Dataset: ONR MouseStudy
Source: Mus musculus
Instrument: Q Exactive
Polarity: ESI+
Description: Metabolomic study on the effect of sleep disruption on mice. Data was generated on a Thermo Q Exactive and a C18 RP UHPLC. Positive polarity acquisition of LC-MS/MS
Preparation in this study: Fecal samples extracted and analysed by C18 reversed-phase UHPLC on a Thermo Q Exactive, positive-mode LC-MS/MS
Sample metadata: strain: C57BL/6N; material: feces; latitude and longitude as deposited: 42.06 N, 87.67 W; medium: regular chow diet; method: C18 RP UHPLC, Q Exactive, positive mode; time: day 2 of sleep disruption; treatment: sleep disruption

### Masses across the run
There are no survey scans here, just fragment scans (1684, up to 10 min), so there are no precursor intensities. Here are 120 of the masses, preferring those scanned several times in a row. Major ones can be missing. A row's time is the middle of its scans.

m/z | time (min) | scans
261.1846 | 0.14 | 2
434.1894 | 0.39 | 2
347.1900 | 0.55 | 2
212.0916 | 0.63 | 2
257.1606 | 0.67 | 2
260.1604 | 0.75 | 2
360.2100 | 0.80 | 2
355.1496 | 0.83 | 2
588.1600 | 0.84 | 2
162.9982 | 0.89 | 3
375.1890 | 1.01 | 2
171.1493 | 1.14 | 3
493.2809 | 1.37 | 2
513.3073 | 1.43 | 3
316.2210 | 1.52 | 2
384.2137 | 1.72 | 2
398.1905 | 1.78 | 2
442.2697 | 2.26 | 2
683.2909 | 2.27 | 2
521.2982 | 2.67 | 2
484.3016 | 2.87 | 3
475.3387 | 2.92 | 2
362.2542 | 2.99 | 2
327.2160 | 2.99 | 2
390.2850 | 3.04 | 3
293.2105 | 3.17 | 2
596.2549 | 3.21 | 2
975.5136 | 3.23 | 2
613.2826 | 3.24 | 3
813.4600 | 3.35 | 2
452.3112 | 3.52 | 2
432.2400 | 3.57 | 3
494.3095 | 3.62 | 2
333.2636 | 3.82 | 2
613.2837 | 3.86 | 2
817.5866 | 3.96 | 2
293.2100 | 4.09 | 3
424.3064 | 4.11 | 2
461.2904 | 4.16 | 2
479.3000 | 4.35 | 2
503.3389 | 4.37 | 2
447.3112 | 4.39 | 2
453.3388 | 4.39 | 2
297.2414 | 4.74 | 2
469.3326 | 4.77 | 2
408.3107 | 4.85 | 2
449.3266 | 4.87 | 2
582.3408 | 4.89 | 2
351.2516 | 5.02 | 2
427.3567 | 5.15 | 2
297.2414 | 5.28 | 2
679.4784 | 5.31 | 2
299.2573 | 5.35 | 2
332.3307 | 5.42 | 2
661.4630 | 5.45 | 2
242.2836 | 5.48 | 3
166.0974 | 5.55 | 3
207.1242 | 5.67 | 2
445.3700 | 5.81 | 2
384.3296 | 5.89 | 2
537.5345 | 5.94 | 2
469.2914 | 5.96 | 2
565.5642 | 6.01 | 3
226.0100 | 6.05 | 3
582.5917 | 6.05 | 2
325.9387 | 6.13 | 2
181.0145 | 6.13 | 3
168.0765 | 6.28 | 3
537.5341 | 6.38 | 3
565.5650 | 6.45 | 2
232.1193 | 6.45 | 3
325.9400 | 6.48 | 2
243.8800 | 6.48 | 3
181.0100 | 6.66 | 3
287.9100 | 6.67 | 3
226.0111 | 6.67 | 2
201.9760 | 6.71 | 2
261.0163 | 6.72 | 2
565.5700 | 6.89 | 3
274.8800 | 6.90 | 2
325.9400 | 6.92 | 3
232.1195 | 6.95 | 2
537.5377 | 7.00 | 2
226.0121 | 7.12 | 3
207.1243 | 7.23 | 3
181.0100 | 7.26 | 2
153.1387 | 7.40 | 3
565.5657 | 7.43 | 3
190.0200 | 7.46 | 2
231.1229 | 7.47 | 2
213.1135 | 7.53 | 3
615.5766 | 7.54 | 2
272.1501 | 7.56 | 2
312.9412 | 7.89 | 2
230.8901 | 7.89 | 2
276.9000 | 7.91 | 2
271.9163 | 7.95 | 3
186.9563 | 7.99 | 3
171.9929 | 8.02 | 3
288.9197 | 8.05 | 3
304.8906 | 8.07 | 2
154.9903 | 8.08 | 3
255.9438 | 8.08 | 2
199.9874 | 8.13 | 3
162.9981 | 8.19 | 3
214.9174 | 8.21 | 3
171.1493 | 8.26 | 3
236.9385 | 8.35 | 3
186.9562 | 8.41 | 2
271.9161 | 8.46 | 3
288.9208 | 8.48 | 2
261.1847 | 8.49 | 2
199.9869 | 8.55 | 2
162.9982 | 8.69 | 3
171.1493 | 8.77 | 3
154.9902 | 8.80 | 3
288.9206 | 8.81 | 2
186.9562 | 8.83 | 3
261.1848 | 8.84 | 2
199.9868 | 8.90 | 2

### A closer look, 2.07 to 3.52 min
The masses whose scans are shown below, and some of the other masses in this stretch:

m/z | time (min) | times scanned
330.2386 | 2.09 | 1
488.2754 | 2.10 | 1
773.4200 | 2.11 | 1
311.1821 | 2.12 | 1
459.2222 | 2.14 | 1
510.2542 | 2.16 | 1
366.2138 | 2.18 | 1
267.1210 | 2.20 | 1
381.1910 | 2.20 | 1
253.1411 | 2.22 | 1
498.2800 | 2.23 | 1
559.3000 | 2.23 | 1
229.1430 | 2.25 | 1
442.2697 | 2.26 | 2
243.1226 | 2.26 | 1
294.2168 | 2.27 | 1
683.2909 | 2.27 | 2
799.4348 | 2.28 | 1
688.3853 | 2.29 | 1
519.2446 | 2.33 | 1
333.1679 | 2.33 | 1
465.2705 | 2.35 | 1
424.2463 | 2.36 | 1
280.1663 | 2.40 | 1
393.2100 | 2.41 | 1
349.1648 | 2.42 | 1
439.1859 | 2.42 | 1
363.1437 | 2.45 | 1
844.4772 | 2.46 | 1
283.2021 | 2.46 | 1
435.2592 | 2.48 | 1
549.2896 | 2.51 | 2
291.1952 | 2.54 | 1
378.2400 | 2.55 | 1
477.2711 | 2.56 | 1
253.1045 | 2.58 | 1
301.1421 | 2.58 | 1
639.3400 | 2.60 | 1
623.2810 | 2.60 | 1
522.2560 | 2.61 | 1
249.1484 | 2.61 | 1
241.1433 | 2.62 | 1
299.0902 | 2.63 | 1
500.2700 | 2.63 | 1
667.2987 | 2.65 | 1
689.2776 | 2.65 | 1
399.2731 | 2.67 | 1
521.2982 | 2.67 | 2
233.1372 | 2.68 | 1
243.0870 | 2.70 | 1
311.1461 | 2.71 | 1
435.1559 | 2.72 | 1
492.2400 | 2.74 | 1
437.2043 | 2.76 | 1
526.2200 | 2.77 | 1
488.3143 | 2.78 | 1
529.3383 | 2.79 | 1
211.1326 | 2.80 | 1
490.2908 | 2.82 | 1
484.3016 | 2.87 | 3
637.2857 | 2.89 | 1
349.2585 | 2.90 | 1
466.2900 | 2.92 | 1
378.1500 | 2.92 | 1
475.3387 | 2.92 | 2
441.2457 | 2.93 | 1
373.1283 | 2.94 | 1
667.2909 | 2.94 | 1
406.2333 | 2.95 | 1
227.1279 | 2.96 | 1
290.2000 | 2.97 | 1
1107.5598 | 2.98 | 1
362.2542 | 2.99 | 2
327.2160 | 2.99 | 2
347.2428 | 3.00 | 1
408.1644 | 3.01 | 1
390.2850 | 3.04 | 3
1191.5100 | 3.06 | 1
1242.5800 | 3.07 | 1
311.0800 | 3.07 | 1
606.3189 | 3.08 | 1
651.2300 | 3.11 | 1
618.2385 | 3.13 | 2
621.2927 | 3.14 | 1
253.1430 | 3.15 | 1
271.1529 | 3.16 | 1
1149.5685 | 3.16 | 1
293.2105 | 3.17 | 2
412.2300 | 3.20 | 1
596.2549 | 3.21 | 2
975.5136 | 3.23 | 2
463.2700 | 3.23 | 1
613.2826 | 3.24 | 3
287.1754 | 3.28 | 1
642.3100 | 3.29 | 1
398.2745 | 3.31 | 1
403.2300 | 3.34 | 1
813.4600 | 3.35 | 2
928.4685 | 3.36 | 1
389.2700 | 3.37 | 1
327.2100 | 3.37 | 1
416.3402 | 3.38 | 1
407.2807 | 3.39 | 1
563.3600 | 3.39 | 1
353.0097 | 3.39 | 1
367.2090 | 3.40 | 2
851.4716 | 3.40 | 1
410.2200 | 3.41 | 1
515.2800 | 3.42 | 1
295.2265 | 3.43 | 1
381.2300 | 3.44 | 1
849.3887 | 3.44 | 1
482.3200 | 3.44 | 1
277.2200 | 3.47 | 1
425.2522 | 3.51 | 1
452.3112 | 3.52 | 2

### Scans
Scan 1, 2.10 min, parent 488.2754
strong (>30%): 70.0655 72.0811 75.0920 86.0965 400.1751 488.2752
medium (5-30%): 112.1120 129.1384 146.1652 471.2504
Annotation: Precursor loses NH3 to 471.2504. Likely formula C26H37N3O6 ([M+H]+, ion C26H38N3O6+). This scan alone may not settle the call.

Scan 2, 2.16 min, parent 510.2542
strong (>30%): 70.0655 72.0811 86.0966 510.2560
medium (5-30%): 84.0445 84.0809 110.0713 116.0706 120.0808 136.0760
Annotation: Appears at about the same time as scan 1, and the two masses fit one molecule, C26H37N3O6, as [M+H]+ there and [M+Na]+ here. That would make the ion C26H37N3NaO6+.

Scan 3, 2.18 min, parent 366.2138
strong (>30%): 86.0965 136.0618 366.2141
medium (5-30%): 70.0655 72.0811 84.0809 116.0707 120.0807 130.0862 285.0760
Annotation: Fragment formulas: 136.0618 C5H6N5+, 86.0965 C5H12N+, 84.0809 C5H10N+. Likely formula C17H27N5O4 ([M+H]+, ion C17H28N5O4+).

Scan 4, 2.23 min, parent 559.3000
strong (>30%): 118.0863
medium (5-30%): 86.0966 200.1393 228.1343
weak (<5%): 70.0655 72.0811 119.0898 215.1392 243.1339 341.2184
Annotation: Low-mass fragments fit 118.0863 C5H12NO2+, 86.0966 C5H12N+. No confident formula. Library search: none.

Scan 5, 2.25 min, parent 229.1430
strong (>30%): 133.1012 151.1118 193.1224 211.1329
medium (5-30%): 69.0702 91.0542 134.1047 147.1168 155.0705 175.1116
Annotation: Precursor loses H2O to 211.1329, 2 H2O to 193.1224, 3 H2O to 175.1116. Low-mass fragments fit 69.0702 C5H9+. No confident formula. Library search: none.

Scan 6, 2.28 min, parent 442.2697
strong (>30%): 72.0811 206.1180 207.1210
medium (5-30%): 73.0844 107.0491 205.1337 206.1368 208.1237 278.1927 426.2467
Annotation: Assigned product ions: 206.1180 C12H16NO2+, 107.0491 C7H7O+, 72.0811 C4H10N+. Likely formula C25H35N3O4 ([M+H]+, ion C25H36N3O4+). Class: Phenols.
Chance of each structure for C25H35N3O4 [M+H]+:
NCCCCN(CCCNC(=O)CCc1ccc(O)cc1)C(=O)CCc1ccc(O)cc1 (in silico): 0.09
O=C(CCc1ccc(O)cc1)NCCCCNCCCNC(=O)CCc1ccc(O)cc1 (in silico): 0.05
other: 0.86

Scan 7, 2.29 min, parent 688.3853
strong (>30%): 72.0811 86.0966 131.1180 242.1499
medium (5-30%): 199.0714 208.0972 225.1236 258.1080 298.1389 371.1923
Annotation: Assigned ions: 242.1499 C11H20N3O3+, 131.1180 C6H15N2O+, 86.0966 C5H12N+. Likely formula C30H53N7O11 ([M+H]+, ion C30H54N7O11+).

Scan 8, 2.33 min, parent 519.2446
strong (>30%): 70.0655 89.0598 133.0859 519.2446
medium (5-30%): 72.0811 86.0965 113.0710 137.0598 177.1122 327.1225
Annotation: Low-mass fragments fit 113.0710 C5H9N2O+, 89.0598 C4H9O2+, 86.0965 C5H12N+, 72.0811 C4H10N+, 70.0655 C4H8N+. Often a marker: 89.0598 (polyethylene glycol unit), 86.0965 (leucine or isoleucine immonium), 70.0655 (proline immonium); isomers are possible. Formula candidates: C25H35N4O8+ 0.15. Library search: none.

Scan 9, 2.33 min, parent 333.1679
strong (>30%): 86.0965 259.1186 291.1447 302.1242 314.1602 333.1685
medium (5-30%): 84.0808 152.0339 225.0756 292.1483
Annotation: Precursor loses CH5N to 302.1242. Low-mass fragments fit 86.0965 C5H12N+, 84.0808 C5H10N+. Often a marker: 86.0965 (leucine or isoleucine immonium), 84.0808 (lysine or pipecolate immonium); isomers are possible. No confident formula. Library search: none.

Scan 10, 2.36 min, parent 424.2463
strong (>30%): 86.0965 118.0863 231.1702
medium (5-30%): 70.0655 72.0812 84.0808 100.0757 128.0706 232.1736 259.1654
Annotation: Ion formula probably C21H34N3O6+. This scan alone may not settle the call.

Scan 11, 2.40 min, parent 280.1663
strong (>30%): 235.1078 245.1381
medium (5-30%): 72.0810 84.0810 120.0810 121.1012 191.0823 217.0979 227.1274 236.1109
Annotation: Precursor loses C2H7N to 235.1078. Ion formula probably C14H22N3O3+.

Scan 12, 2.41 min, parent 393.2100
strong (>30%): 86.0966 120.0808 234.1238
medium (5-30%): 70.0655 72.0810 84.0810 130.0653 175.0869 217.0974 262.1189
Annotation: Fragments: 234.1238 C12H16N3O2+, 217.0974 C12H13N2O2+, 175.0869 C10H11N2O+, 130.0653 C9H8N+, 120.0808 C8H10N+, 86.0966 C5H12N+. [M+H]+ of C19H28N4O5; a weak lead is Asn-Phe-Leu, CC(C)CC(NC(=O)C(Cc1ccccc1)NC(=O)C(N)CC(N)=O)C(=O)O or something close to it.
Chance of each structure for C19H28N4O5 [M+H]+:
Asn-Phe-Leu, CC(C)CC(NC(=O)C(Cc1ccccc1)NC(=O)C(N)CC(N)=O)C(=O)O: 0.32
Asn-Phe-Ile, CCC(C)C(NC(=O)C(Cc1ccccc1)NC(=O)C(N)CC(N)=O)C(=O)O: 0.09
other: 0.59

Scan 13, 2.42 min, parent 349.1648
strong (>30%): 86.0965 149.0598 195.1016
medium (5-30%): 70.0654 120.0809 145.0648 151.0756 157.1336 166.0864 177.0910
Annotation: Low-mass fragments fit 120.0809 C8H10N+, 86.0965 C5H12N+, 70.0654 C4H8N+. Often a marker: 86.0965 (leucine or isoleucine immonium); isomers are possible. No confident formula. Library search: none.

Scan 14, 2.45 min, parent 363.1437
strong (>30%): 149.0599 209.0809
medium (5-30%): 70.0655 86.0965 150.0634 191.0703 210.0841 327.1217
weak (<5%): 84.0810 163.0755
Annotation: Precursor loses 2 H2O to 327.1217. Fragment formulas: 327.1217 C19H19O5+, 209.0809 C11H13O4+, 191.0703 C11H11O3+, 163.0755 C10H11O2+, 149.0599 C9H9O2+. Likely formula C19H22O7 ([M+H]+, ion C19H23O7+).

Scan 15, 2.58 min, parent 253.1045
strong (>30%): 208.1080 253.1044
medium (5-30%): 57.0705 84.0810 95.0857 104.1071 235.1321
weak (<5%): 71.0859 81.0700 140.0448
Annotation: Low-mass fragments fit 104.1071 C5H14NO+, 95.0857 C7H11+, 84.0810 C5H10N+, 81.0700 C6H9+, 57.0705 C4H9+. Often a marker: 104.1071 (choline), 84.0810 (lysine or pipecolate immonium); isomers are possible. No confident formula. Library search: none.

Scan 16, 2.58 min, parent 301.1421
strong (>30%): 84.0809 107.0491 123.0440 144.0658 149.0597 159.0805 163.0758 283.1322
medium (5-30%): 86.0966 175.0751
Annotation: Precursor loses H2O to 283.1322. Low-mass fragments fit 86.0966 C5H12N+, 84.0809 C5H10N+. Often a marker: 86.0966 (leucine or isoleucine immonium), 84.0809 (lysine or pipecolate immonium); isomers are possible. No confident formula. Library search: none.

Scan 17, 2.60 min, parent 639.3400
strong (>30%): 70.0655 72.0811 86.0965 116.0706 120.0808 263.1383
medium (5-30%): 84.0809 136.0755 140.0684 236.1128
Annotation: Low-mass fragments fit 120.0808 C8H10N+, 116.0706 C5H10NO2+, 86.0965 C5H12N+, 72.0811 C4H10N+, 70.0655 C4H8N+. Often a marker: 120.0808 (phenylalanine immonium), 86.0965 (leucine or isoleucine immonium), 70.0655 (proline immonium); isomers are possible. No confident formula. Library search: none.

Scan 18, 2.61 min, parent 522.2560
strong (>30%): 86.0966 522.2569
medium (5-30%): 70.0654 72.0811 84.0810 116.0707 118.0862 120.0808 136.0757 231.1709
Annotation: Likely formula C24H35N5O8 ([M+H]+, ion C24H36N5O8+). This scan alone may not settle the call.
Chance of each structure for C24H35N5O8 [M+H]+:
CC(C)CC(NC(=O)C(N)CCC(N)=O)C(=O)NC(CC(=O)O)C(=O)NC(Cc1ccccc1)C(=O)O (in silico): 0.11
CCC(C)C(NC(=O)C(N)CCC(N)=O)C(=O)NC(CC(=O)O)C(=O)NC(Cc1ccccc1)C(=O)O (in silico): 0.03
other: 0.86

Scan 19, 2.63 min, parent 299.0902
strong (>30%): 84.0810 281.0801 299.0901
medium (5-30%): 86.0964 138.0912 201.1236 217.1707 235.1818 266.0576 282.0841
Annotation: Precursor loses H2O to 281.0801. Low-mass fragments fit 86.0964 C5H12N+, 84.0810 C5H10N+. Often a marker: 86.0964 (leucine or isoleucine immonium), 84.0810 (lysine or pipecolate immonium); isomers are possible. No confident formula. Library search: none.

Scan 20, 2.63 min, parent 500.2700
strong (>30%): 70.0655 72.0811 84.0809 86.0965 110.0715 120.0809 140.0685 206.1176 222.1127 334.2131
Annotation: Ion formula probably C22H38N5O8+. This spectrum alone may not be enough to confirm it.

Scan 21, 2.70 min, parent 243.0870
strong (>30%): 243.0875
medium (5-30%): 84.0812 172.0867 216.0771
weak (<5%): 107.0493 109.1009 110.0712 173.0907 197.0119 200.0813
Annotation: Precursor loses HCN to 216.0771, HNCO to 200.0813. Peaks explained: 216.0771 C11H10N3O2+, 200.0813 C11H10N3O+, 172.0867 C10H10N3+, 107.0493 C7H7O+. Likely lumichrome, Cc1cc2nc3[nH]c(=O)[nH]c(=O)c3nc2cc1C (C12H10N4O2, [M+H]+).
Chance of each structure for C12H10N4O2 [M+H]+:
lumichrome, Cc1cc2nc3[nH]c(=O)[nH]c(=O)c3nc2cc1C: 0.73
8,9-dimethyl-1H-pyrimido[5,4-c]cinnoline-2,4-dione, Cc1cc2nnc3c(=O)[nH]c(=O)[nH]c3c2cc1C: 0.05
other: 0.22

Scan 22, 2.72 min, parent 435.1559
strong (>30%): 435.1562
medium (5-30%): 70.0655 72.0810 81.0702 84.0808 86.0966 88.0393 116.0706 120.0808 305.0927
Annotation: Likely formula C19H28N2O6S ([M+Na]+, ion C19H28N2NaO6S+). This scan alone may not settle the call.
Chance of each structure for C19H28N2O6S [M+Na]+:
CC(C)(CO)C(O)C(=O)NCCC(=O)NCCSC(=O)C(O)c1ccccc1 (in silico): 0.13
CC(C)(CO)C(O)C(=O)NCCC(=O)NCCSC(=O)Cc1ccc(O)cc1 (in silico): 0.04
other: 0.83

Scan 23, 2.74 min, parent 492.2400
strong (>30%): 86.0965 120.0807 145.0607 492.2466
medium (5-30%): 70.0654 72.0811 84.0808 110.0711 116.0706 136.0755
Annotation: Low-mass fragments fit 120.0807 C8H10N+, 86.0965 C5H12N+, 84.0808 C5H10N+, 72.0811 C4H10N+, 70.0654 C4H8N+. Often a marker: 120.0807 (phenylalanine immonium), 86.0965 (leucine or isoleucine immonium), 84.0808 (lysine or pipecolate immonium); isomers are possible. No confident formula. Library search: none.

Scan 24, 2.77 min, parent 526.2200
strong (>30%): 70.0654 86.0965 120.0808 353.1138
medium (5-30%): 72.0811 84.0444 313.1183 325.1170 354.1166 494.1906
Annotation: Low-mass fragments fit 120.0808 C8H10N+, 86.0965 C5H12N+, 84.0444 C4H6NO+, 72.0811 C4H10N+, 70.0654 C4H8N+. Often a marker: 120.0808 (phenylalanine immonium), 86.0965 (leucine or isoleucine immonium), 84.0444 (glutamate or glutamine fragment); isomers are possible. No confident formula. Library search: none.

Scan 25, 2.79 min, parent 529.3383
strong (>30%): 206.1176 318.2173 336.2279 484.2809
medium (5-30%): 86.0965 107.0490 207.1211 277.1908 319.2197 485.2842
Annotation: Precursor loses C2H7N to 484.2809. Low-mass fragments fit 86.0965 C5H12N+. No confident formula. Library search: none.

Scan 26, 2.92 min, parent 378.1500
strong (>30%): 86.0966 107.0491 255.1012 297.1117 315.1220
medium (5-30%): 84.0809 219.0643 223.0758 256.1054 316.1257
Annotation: Low-mass fragments fit 86.0966 C5H12N+, 84.0809 C5H10N+. Often a marker: 86.0966 (leucine or isoleucine immonium); isomers are possible. No confident formula. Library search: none.

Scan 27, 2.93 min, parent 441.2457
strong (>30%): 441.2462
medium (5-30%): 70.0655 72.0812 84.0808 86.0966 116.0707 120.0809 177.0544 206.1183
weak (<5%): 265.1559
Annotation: Low-mass fragments fit 120.0809 C8H10N+, 86.0966 C5H12N+, 84.0808 C5H10N+, 72.0812 C4H10N+, 70.0655 C4H8N+. Often a marker: 120.0809 (phenylalanine immonium), 86.0966 (leucine or isoleucine immonium), 84.0808 (lysine or pipecolate immonium); isomers are possible. No confident formula. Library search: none.

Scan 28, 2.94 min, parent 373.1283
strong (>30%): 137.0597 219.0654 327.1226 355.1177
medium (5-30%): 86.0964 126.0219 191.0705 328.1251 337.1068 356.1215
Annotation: Precursor loses H2O to 355.1177, 2 H2O to 337.1068, CH2O2 to 327.1226. Fragments: 355.1177 C20H19O6+, 327.1226 C19H19O5+, 219.0654 C12H11O4+, 137.0597 C8H9O2+. Likely formula C20H20O7 ([M+H]+, ion C20H21O7+).

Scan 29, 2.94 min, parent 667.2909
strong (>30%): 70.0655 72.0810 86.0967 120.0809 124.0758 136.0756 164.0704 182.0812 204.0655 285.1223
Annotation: Low-mass fragments fit 120.0809 C8H10N+, 86.0967 C5H12N+, 72.0810 C4H10N+, 70.0655 C4H8N+. Often a marker: 120.0809 (phenylalanine immonium), 86.0967 (leucine or isoleucine immonium), 70.0655 (proline immonium); isomers are possible. Formula candidates: C28H47N2O16+ 0.15. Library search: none.

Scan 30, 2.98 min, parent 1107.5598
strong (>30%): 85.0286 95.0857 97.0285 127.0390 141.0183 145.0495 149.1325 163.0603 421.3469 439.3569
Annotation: Fragment formulas: 439.3569 C30H47O2+, 421.3469 C30H45O+, 141.0183 C6H5O4+. [M+H]+ of C53H86O24; a weak lead is CC1(C)CC2C3=CCC4C5(C)CCC(OC6OC(C(=O)O)C(O)C(O)C6OC6OC(CO)C(O)C(O)C6OC6OC(CO)C(O)C(O)C6O)C(C)(CO)C5CCC4(C)C3(C)CCC2(C)C(OC2OCC(O)C(O)C2O)C1O or something close to it.

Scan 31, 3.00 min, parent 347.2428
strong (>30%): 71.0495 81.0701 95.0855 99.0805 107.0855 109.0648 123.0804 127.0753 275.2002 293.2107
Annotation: Precursor loses 3 H2O to 293.2107. Formula candidates: C18H35O6+ 0.70. The first would be C18H34O6 as [M+H]+. If C18H35O6+: fragment formulas: 293.2107 C18H29O3+, 275.2002 C18H27O2+, 123.0804 C8H11O+, 109.0648 C7H9O+. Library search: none.

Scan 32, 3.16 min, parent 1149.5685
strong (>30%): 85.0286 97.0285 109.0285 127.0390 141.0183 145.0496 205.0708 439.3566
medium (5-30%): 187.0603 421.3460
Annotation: Fragments: 205.0708 C8H13O6+, 145.0496 C6H9O4+, 127.0390 C6H7O3+, 97.0285 C5H5O2+. [M+H]+ of C55H88O25; a weak lead is CC(=O)OC1CC(C)(C)CC2C3=CCC4C5(C)CCC(OC6OC(C(=O)O)C(O)C(OC7OCC(O)C(O)C7OC7OC(CO)C(O)C(O)C7O)C6OC6OC(CO)C(O)C(O)C6O)C(C)(C)C5CCC4(C)C3(C)CC(O)C12CO or something close to it.

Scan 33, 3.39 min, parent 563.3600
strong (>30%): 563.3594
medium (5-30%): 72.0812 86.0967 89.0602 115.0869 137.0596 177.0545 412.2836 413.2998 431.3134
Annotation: Low-mass fragments fit 115.0869 C5H11N2O+, 89.0602 C4H9O2+, 86.0967 C5H12N+, 72.0812 C4H10N+. Often a marker: 89.0602 (polyethylene glycol unit), 86.0967 (leucine or isoleucine immonium); isomers are possible. No confident formula. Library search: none.

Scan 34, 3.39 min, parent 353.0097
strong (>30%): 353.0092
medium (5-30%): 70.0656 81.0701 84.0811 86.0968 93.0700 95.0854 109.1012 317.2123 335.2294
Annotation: Low-mass fragments fit 109.1012 C8H13+, 95.0854 C7H11+, 93.0700 C7H9+, 81.0701 C6H9+, 70.0656 C4H8N+. Often a marker: 70.0656 (proline immonium); isomers are possible. No confident formula. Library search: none.

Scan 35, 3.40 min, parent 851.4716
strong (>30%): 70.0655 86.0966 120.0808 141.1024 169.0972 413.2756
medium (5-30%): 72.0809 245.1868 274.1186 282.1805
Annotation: Assigned product ions: 169.0972 C8H13N2O2+, 120.0808 C8H10N+, 70.0655 C4H8N+. Likely formula C43H62N8O10 ([M+H]+, ion C43H63N8O10+).
Chance of each structure for C43H62N8O10 [M+H]+:
CC(C)CC(NC(=O)C(CC(C)C)NC(=O)C(C)NC(=O)C1CCCN1C(=O)C(Cc1ccccc1)NC(=O)CNC(=O)C(CO)NC(=O)C(N)Cc1ccccc1)C(=O)O (in silico): 0.10
other: 0.90

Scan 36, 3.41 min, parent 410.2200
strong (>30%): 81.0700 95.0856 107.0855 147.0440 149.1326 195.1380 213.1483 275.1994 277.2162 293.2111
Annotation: Low-mass fragments fit 149.1326 C11H17+, 107.0855 C8H11+, 95.0856 C7H11+, 81.0700 C6H9+. Formula candidates: C21H32NO7+ 0.14. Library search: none.

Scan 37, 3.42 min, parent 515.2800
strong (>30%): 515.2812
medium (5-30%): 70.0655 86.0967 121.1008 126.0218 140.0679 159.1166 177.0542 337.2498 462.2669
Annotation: Low-mass fragments fit 159.1166 C12H15+, 121.1008 C9H13+, 86.0967 C5H12N+, 70.0655 C4H8N+. Often a marker: 86.0967 (leucine or isoleucine immonium), 70.0655 (proline immonium); isomers are possible. No confident formula. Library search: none.

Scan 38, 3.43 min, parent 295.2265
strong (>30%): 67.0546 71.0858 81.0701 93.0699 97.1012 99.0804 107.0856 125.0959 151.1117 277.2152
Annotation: Precursor loses H2O to 277.2152. Low-mass fragments fit 107.0856 C8H11+, 93.0699 C7H9+, 81.0701 C6H9+, 71.0858 C5H11+, 67.0546 C5H7+. No confident formula. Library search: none.

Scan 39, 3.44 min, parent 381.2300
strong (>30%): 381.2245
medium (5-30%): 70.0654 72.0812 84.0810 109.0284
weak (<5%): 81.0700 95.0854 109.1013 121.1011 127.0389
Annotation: Low-mass fragments fit 109.1013 C8H13+, 84.0810 C5H10N+, 81.0700 C6H9+, 72.0812 C4H10N+, 70.0654 C4H8N+. Often a marker: 84.0810 (lysine or pipecolate immonium), 70.0654 (proline immonium); isomers are possible. No confident formula. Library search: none.

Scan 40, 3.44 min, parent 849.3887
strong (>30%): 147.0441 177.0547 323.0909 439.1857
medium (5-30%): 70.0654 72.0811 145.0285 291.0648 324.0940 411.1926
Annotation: Low-mass fragments fit 72.0811 C4H10N+, 70.0654 C4H8N+. No confident formula. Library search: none.

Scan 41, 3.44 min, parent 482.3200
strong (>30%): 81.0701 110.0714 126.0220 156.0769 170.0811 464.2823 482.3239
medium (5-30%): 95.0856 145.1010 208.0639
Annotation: Low-mass fragments fit 145.1010 C11H13+, 95.0856 C7H11+, 81.0701 C6H9+. No confident formula. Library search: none.

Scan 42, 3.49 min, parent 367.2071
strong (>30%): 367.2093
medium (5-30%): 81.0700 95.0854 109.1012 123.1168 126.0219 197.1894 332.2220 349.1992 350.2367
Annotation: Low-mass fragments fit 123.1168 C9H15+, 109.1012 C8H13+, 95.0854 C7H11+, 81.0700 C6H9+. No confident formula. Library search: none.

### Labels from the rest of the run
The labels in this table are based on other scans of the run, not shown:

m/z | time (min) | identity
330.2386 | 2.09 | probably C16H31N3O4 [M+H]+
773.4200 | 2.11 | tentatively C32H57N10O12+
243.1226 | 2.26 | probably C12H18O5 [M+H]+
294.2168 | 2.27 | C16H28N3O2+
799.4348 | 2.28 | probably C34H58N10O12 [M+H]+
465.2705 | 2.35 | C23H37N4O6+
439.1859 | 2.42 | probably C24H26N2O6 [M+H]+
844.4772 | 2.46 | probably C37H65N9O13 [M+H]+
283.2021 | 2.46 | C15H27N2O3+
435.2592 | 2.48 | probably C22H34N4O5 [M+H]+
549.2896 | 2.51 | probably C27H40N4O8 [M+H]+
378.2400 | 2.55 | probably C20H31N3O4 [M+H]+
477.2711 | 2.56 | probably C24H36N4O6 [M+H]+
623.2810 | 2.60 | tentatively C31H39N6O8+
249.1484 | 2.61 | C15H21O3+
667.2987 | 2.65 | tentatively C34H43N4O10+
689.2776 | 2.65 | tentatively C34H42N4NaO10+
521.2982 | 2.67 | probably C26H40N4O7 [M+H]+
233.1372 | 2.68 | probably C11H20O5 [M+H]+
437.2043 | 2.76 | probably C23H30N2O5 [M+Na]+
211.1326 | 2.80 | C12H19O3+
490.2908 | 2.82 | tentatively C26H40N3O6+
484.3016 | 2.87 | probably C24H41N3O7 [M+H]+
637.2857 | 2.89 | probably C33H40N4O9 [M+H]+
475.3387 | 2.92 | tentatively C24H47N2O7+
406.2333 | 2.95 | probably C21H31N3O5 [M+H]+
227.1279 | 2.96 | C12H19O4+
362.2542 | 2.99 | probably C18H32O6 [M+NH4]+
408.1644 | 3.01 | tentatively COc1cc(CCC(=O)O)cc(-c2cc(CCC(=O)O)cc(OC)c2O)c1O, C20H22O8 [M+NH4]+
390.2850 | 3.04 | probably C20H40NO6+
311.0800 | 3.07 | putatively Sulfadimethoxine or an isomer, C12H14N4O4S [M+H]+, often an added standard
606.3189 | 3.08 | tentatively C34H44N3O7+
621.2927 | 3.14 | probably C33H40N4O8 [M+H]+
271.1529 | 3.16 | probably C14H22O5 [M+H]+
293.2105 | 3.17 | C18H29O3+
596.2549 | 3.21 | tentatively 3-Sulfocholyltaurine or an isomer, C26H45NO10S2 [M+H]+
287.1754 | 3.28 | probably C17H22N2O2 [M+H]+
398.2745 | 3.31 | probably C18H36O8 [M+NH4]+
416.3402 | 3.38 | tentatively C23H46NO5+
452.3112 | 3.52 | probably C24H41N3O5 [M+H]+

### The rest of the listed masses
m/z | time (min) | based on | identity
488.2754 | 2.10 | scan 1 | probably C26H37N3O6 [M+H]+
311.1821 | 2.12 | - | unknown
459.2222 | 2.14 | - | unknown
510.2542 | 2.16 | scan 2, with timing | probably [M+Na]+ of the molecule that gives 488.2754 (C26H37N3O6)
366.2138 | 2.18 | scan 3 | probably C17H27N5O4 [M+H]+
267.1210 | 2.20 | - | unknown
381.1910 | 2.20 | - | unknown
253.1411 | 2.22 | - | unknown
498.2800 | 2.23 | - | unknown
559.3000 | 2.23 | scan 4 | unknown
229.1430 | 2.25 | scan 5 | unknown
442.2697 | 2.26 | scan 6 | probably C25H35N3O4 [M+H]+
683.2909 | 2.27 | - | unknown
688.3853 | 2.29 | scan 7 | probably C30H53N7O11 [M+H]+
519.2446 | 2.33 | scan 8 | unknown
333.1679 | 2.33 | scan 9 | unknown
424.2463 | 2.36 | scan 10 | tentatively C21H34N3O6+
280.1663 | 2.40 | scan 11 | tentatively C14H22N3O3+
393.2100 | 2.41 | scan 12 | tentatively Asn-Phe-Leu or an isomer, C19H28N4O5 [M+H]+
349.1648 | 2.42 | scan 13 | unknown
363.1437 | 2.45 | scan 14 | probably C19H22O7 [M+H]+
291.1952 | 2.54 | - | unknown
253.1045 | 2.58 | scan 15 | unknown
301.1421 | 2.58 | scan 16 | unknown
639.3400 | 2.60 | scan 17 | unknown
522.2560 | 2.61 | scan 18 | probably C24H35N5O8 [M+H]+
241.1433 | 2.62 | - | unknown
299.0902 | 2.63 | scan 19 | unknown
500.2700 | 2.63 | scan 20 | tentatively C22H38N5O8+
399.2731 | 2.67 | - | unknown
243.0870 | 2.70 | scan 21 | likely lumichrome, C12H10N4O2 [M+H]+
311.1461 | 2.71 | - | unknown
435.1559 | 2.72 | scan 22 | probably C19H28N2O6S [M+Na]+
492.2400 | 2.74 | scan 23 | unknown
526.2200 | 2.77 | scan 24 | unknown
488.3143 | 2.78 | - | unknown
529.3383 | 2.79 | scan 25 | unknown
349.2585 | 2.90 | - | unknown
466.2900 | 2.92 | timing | probably [M+H-H2O]+ of the molecule that gives 484.3016 (C24H41N3O7)
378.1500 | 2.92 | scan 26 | unknown
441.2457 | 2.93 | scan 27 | unknown
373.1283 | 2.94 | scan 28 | probably C20H20O7 [M+H]+
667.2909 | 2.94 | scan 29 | unknown
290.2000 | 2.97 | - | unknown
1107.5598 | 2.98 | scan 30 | tentatively CC1(C)CC2C3=CCC4C5(C)CCC(OC6OC(C(=O)O)C(O)C(O)C6OC6OC(CO)C(O)C(O)C6OC6OC(CO)C(O)C(O)C6O)C(C)(CO)C5CCC4(C)C3(C)CCC2(C)C(OC2OCC(O)C(O)C2O)C1O or an isomer, C53H86O24 [M+H]+
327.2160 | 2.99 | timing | probably [M+H-H2O]+ of the molecule that gives 362.2542 (C18H32O6)
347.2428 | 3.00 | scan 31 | unknown
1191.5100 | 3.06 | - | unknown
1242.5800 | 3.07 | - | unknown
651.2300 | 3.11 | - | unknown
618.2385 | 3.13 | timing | probably [M+Na]+ of the molecule that gives 596.2549 (tentatively 3-Sulfocholyltaurine or an isomer)
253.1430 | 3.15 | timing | probably [M+H-H2O]+ of the molecule that gives 271.1529 (C14H22O5)
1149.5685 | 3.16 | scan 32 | tentatively CC(=O)OC1CC(C)(C)CC2C3=CCC4C5(C)CCC(OC6OC(C(=O)O)C(O)C(OC7OCC(O)C(O)C7OC7OC(CO)C(O)C(O)C7O)C6OC6OC(CO)C(O)C(O)C6O)C(C)(C)C5CCC4(C)C3(C)CC(O)C12CO or an isomer, C55H88O25 [M+H]+
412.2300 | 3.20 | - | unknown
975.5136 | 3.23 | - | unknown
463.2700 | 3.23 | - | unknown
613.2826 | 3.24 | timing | probably [M+NH4]+ of the molecule that gives 596.2549 (tentatively 3-Sulfocholyltaurine or an isomer)
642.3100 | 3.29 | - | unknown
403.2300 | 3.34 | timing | probably [M+Na]+ of the molecule that gives 398.2745 (C18H36O8)
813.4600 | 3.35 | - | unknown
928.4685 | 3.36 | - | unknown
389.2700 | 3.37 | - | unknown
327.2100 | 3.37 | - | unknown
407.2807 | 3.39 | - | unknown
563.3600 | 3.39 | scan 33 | unknown
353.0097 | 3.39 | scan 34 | unknown
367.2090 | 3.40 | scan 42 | unknown
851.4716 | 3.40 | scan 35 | probably C43H62N8O10 [M+H]+
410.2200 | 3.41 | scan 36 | unknown
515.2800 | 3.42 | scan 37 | unknown
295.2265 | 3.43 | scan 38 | unknown
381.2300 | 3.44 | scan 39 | unknown
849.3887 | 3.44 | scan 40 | unknown
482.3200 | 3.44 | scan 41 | unknown
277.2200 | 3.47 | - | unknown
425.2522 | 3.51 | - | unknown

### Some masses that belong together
- At 2.10 min, 2 masses probably come from one molecule, C26H37N3O6: 488.2754 [M+H]+ and 510.2542 [M+Na]+.
- At 2.87 min, 2 masses probably come from one molecule, C24H41N3O7: 484.3016 [M+H]+ and 466.2900 [M+H-H2O]+.
- At 2.99 min, 2 masses probably come from one molecule, C18H32O6: 362.2542 [M+NH4]+ and 327.2160 [M+H-H2O]+.
- At 3.16 min, 2 masses probably come from one molecule, C14H22O5: 271.1529 [M+H]+ and 253.1430 [M+H-H2O]+.
- At 3.21 min, 3 masses probably come from one molecule, tentatively 3-Sulfocholyltaurine or an isomer (C26H45NO10S2): 596.2549 [M+H]+, 618.2385 [M+Na]+ and 613.2826 [M+NH4]+.
- At 3.31 min, 2 masses probably come from one molecule, C18H36O8: 398.2745 [M+NH4]+ and 403.2300 [M+Na]+.